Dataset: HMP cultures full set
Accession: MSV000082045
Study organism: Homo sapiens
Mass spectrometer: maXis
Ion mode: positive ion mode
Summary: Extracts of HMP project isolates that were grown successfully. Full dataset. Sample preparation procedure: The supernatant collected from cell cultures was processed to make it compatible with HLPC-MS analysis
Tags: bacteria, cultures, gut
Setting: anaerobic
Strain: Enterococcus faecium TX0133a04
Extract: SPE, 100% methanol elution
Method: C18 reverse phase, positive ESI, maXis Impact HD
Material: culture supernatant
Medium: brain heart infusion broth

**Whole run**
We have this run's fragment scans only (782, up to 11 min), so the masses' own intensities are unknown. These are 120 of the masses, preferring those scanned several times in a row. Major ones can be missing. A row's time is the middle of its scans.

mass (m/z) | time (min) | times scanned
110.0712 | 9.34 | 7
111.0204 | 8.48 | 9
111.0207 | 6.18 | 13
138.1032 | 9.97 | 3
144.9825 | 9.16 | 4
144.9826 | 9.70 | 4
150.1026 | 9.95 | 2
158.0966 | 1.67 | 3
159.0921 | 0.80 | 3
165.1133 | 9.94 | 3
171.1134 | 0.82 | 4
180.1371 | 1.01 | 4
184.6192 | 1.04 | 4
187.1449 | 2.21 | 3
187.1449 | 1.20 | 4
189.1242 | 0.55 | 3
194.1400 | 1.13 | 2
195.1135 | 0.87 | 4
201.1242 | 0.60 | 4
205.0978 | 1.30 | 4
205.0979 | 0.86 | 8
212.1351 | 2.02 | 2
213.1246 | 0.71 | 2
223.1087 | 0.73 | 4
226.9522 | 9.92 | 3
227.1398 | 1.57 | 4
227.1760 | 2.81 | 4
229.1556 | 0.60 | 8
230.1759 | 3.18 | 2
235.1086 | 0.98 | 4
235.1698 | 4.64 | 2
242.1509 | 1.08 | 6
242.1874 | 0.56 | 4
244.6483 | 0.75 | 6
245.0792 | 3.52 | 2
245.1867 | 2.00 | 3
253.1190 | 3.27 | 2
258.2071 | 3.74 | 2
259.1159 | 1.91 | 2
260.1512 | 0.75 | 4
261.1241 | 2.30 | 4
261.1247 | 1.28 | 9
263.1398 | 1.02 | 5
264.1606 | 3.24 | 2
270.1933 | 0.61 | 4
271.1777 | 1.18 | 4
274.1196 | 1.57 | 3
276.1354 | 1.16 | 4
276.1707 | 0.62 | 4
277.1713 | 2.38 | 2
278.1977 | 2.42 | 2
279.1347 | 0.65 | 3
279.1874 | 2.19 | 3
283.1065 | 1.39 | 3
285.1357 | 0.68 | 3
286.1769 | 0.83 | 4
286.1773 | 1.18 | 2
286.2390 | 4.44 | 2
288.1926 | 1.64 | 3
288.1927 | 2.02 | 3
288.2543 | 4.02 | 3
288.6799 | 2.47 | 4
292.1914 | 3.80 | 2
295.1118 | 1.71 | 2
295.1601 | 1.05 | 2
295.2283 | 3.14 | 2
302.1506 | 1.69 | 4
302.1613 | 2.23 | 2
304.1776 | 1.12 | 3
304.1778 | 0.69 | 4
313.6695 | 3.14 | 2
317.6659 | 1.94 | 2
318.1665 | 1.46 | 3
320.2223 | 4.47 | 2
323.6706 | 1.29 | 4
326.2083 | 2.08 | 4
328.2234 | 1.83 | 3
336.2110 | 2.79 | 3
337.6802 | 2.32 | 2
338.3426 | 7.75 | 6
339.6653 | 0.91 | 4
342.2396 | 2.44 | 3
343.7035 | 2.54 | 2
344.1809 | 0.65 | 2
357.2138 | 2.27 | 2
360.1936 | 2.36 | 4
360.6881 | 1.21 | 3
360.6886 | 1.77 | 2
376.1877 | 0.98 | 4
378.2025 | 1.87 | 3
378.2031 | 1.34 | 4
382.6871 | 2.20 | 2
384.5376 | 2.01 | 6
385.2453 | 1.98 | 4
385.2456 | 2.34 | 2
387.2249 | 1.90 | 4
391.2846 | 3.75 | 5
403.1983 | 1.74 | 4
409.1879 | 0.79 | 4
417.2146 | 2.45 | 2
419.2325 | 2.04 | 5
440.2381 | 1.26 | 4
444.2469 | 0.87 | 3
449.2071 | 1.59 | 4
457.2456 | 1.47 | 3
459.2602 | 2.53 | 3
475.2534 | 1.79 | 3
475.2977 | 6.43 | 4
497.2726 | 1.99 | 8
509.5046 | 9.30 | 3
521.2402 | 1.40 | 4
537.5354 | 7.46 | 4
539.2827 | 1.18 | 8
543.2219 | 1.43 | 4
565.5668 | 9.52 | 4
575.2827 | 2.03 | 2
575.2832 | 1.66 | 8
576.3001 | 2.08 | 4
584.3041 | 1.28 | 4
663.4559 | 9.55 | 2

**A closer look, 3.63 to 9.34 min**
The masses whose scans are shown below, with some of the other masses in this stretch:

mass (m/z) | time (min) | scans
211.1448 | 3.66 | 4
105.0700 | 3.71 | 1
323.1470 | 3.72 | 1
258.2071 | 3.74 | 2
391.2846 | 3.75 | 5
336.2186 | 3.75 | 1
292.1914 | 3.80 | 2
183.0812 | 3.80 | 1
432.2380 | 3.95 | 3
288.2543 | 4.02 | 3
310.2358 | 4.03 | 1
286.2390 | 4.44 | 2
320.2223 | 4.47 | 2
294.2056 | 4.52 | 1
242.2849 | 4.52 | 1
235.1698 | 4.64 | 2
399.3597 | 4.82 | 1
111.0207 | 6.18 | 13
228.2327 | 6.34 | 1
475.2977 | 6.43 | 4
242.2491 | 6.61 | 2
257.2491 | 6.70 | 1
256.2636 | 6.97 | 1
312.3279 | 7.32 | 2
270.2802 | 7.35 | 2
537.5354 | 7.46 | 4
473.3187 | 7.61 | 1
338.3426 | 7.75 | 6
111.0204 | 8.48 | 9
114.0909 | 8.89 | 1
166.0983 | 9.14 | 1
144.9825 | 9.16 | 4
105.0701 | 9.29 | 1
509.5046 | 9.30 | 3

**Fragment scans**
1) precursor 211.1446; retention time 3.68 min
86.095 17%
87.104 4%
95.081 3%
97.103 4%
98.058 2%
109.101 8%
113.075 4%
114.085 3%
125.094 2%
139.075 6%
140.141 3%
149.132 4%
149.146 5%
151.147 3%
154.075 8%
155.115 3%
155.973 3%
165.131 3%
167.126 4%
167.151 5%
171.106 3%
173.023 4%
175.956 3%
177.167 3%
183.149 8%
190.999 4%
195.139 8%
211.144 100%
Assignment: Tentative composition C11H19N2O2+.

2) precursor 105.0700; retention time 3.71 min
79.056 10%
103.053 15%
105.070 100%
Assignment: The ion is C8H9+.

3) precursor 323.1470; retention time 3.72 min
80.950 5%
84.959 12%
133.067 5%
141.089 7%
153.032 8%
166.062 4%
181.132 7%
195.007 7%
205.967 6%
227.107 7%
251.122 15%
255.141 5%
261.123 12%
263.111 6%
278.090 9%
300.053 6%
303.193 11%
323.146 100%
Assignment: Tentative composition C15H24NaO6+. Another ion of the same compound would help confirm this.

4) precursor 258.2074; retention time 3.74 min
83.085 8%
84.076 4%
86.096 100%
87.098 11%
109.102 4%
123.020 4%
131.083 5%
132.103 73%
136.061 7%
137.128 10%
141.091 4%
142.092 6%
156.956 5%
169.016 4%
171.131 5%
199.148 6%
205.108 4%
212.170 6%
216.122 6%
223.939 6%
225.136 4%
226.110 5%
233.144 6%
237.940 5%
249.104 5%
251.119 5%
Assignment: Likely formula C14H27NO3 ([M+H]+, ion C14H28NO3+). This scan alone may not settle the call.
Peak assignments:
83.085: C6H11+
86.096: C5H12N+
109.102: C8H13+
132.103: C6H14NO2+
141.091: C8H13O2+
Possible structures for C14H27NO3 [M+H]+ (probability):
0.19 Leu-C8:0, CCCCCCCC(=O)NC(CC(C)C)C(=O)O
0.03 2-(3,5-dimethylhexanoylamino)hexanoic acid, CCCCC(NC(=O)CC(C)CC(C)C)C(=O)O
0.78 not listed

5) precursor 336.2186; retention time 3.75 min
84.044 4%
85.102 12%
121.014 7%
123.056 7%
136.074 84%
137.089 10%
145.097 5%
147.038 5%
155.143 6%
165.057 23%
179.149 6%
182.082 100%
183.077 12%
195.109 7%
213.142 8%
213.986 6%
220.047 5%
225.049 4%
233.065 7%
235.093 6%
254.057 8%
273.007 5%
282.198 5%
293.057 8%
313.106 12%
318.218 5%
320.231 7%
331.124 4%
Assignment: [M+H]+ of C19H29NO4; probably C10:0 N-Acyl Tyrosine, CCCCCCCCCC(=O)NC(Cc1ccc(O)cc1)C(=O)O or a near isomer.
Peak assignments:
84.044: C4H6NO+
85.102: C6H13+
155.143: C10H19O+
165.057: C12H7N+•
182.082: C9H12NO3+
Possible structures for C19H29NO4 [M+H]+ (probability):
0.45 C10:0 N-Acyl Tyrosine, CCCCCCCCCC(=O)NC(Cc1ccc(O)cc1)C(=O)O
0.55 not listed

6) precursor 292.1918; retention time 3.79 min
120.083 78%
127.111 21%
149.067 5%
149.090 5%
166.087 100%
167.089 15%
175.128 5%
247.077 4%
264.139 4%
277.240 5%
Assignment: Likely formula C17H25NO3 ([M+H]+, ion C17H26NO3+). This scan alone may not settle the call.
Peak assignments:
127.111: C8H15O+
166.087: C9H12NO2+
Possible structures for C17H25NO3 [M+H]+ (probability):
0.17 Phe-C8:0, CCCCCCCC(=O)NC(Cc1ccccc1)C(=O)O
0.83 not listed

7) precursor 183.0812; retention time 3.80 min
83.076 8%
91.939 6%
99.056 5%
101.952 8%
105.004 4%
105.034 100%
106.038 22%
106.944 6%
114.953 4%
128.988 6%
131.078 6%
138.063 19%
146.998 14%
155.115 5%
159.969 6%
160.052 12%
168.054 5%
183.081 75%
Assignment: Likely Benzophenone, O=C(c1ccccc1)c1ccccc1 (C13H10O, [M+H]+). This scan alone may not settle the call.
Peak assignments:
105.034: C7H5O+ benzoyl
183.081: C13H11O+ precursor
Possible structures for C13H10O [M+H]+ (probability):
0.86 Benzophenone, O=C(c1ccccc1)c1ccccc1
0.14 not listed

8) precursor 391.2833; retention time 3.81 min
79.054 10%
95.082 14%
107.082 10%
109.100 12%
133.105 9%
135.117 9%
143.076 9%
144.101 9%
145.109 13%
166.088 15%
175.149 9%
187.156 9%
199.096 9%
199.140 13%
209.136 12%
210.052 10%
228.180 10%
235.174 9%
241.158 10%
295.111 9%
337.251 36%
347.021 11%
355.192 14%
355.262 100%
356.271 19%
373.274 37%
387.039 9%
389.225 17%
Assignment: The ion is C24H39O4+.
Peak assignments:
79.054: C6H7+
109.100: C8H13+
135.117: C10H15+
175.149: C13H19+
199.096: C10H15O4+
337.251: C24H33O+
355.262: C24H35O2+
356.271: C24H36O2+•
373.274: C24H37O3+
Possible structures (probability):
0.08 cholic acid, CC(CCC(=O)O)C1CCC2C3C(O)CC4CC(O)CCC4(C)C3CC(O)C12C as [M+H-H2O]+
0.04 3a,7k-chenodeoxy-cholic-acid, CC(CCC(=O)O)C1CCC2C3C(=O)CC4CC(O)CCC4(C)C3CCC12C as [M+H]+
0.04 3beta-Hydroxy-11-oxo-5beta-cholan-24-oic Acid, CC(CCC(=O)O)C1CCC2C3CCC4CC(O)CCC4(C)C3C(=O)CC12C as [M+H]+
0.84 not listed

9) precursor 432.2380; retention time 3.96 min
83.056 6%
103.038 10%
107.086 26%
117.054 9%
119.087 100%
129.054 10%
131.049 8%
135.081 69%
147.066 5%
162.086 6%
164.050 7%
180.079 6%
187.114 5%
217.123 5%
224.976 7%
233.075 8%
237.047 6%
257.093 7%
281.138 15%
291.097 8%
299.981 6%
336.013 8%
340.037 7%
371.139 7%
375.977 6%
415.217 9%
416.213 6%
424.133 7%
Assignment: The ion is C24H34NO6+. This scan alone may not settle the call.
Peak assignments:
103.038: C4H7O3+
107.086: C8H11+
117.054: C5H9O3+
119.087: C9H11+
129.054: C6H9O3+
131.049: C9H7O+
135.081: C9H11O+
147.066: C6H11O4+
217.123: C14H17O2+
281.138: C15H21O5+

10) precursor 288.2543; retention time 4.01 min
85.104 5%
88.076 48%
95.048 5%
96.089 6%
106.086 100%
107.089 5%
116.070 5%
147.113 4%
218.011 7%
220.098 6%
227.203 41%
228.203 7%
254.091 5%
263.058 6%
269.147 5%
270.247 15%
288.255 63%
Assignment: Tentatively Lauryl diethanolamide, CCCCCCCCCCCC(=O)N(CCO)CCO or a related isomer (C16H33NO3, [M+H]+). This scan alone may not settle the call.
Peak assignments:
88.076: C4H10NO+
106.086: C4H12NO2+
116.070: C5H10NO2+
288.255: C16H34NO3+ precursor

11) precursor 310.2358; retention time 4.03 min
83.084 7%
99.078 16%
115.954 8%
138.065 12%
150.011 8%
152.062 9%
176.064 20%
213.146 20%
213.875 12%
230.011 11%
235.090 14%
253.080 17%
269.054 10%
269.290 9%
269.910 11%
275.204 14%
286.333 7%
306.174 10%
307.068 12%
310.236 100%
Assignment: Appears at about the same time as scan 10, and together they fit one molecule, C16H33NO3, as [M+H]+ there and [M+Na]+ here. That would make the ion C16H33NNaO3+.

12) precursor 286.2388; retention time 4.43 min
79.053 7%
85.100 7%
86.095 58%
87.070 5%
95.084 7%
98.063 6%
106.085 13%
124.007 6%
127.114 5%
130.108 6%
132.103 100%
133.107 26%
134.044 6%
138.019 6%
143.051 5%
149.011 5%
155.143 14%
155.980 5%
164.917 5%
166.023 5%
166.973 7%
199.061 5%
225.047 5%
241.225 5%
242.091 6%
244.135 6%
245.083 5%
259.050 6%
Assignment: Likely formula C16H31NO3 ([M+H]+, ion C16H32NO3+). This scan alone may not settle the call.
Peak assignments:
85.100: C6H13+
86.095: C5H12N+
106.085: C4H12NO2+
132.103: C6H14NO2+
155.143: C10H19O+

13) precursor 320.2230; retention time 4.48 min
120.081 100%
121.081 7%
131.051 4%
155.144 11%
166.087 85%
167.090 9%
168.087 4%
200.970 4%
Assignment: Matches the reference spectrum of Phe-C10:0. Formula C19H29NO3, ion [M+H]+, structure CCCCCCCCCC(=O)NC(Cc1ccccc1)C(=O)O.
Peak assignments:
155.144: C10H19O+
166.087: C9H12NO2+

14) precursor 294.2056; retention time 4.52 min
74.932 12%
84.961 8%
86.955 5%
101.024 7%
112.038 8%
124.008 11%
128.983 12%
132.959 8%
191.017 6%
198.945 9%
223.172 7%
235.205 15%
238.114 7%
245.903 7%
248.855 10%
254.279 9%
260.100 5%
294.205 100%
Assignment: Tentative composition C15H29NNaO3+. Another ion of the same compound would help confirm this.

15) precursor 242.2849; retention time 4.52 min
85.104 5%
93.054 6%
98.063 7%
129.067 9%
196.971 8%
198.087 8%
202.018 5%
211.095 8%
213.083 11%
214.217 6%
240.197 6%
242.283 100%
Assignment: Tentative composition C16H36N+.

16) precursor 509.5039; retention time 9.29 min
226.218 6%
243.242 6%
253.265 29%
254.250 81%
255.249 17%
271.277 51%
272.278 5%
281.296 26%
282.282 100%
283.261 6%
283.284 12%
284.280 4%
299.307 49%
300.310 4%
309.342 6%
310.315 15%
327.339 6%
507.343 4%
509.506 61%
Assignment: Likely formula C32H64N2O2 ([M+H]+, ion C32H65N2O2+). Likely class: Fatty Acyls.
Peak assignments:
226.218: C14H28NO+
243.242: C14H31N2O+
253.265: C16H33N2+
254.250: C16H32NO+
271.277: C16H35N2O+
281.296: C18H37N2+
282.282: C18H36NO+
299.307: C18H39N2O+
327.339: C20H43N2O+
509.506: C32H65N2O2+ precursor
Possible structures for C32H64N2O2 [M+H]+ (probability):
0.50 N-[2-(tetradecanoylamino)ethyl]hexadecanamide, CCCCCCCCCCCCCCCC(=O)NCCNC(=O)CCCCCCCCCCCCC
0.50 not listed

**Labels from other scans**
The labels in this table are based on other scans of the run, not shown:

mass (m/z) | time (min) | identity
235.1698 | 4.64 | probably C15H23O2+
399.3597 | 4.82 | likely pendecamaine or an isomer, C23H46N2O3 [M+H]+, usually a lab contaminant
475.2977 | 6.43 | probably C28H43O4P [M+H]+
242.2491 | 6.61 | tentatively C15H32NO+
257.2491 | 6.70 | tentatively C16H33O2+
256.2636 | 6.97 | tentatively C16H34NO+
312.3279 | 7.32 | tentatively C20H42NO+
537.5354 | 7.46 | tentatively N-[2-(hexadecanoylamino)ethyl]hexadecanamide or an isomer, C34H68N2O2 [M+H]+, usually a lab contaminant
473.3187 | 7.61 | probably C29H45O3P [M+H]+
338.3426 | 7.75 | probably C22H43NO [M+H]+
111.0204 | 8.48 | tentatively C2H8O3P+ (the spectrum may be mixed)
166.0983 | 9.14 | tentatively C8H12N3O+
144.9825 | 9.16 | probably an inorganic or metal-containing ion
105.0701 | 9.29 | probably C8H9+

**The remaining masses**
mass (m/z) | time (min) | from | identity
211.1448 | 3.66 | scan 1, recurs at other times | tentatively C11H19N2O2+ (perhaps background, or a peak's tail)
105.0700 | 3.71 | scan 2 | probably C8H9+
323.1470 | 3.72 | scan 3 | tentatively C15H24NaO6+
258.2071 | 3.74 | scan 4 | probably C14H27NO3 [M+H]+
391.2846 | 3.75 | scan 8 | C24H39O4+
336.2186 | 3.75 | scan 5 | likely C10:0 N-Acyl Tyrosine or an isomer, C19H29NO4 [M+H]+
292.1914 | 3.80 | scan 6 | probably C17H25NO3 [M+H]+
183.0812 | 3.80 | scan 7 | likely Benzophenone, C13H10O [M+H]+, usually a lab contaminant
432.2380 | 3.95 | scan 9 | probably C24H34NO6+
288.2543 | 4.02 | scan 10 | tentatively Lauryl diethanolamide or an isomer, C16H33NO3 [M+H]+, usually a lab contaminant
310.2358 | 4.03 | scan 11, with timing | probably [M+Na]+ of the molecule that gives 288.2543 (tentatively Lauryl diethanolamide or an isomer), usually a lab contaminant
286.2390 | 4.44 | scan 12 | probably C16H31NO3 [M+H]+
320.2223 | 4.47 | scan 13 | putatively Phe-C10:0, C19H29NO3 [M+H]+
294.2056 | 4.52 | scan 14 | tentatively C15H29NNaO3+
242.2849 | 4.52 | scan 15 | tentatively C16H36N+
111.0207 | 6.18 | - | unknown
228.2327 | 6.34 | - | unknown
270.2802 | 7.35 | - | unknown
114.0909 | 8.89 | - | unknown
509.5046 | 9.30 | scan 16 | probably C32H64N2O2 [M+H]+

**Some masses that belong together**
- At 4.02 min, 2 masses probably come from one molecule, tentatively Lauryl diethanolamide or an isomer (C16H33NO3), usually a lab contaminant: 288.2543 [M+H]+ and 310.2358 [M+Na]+.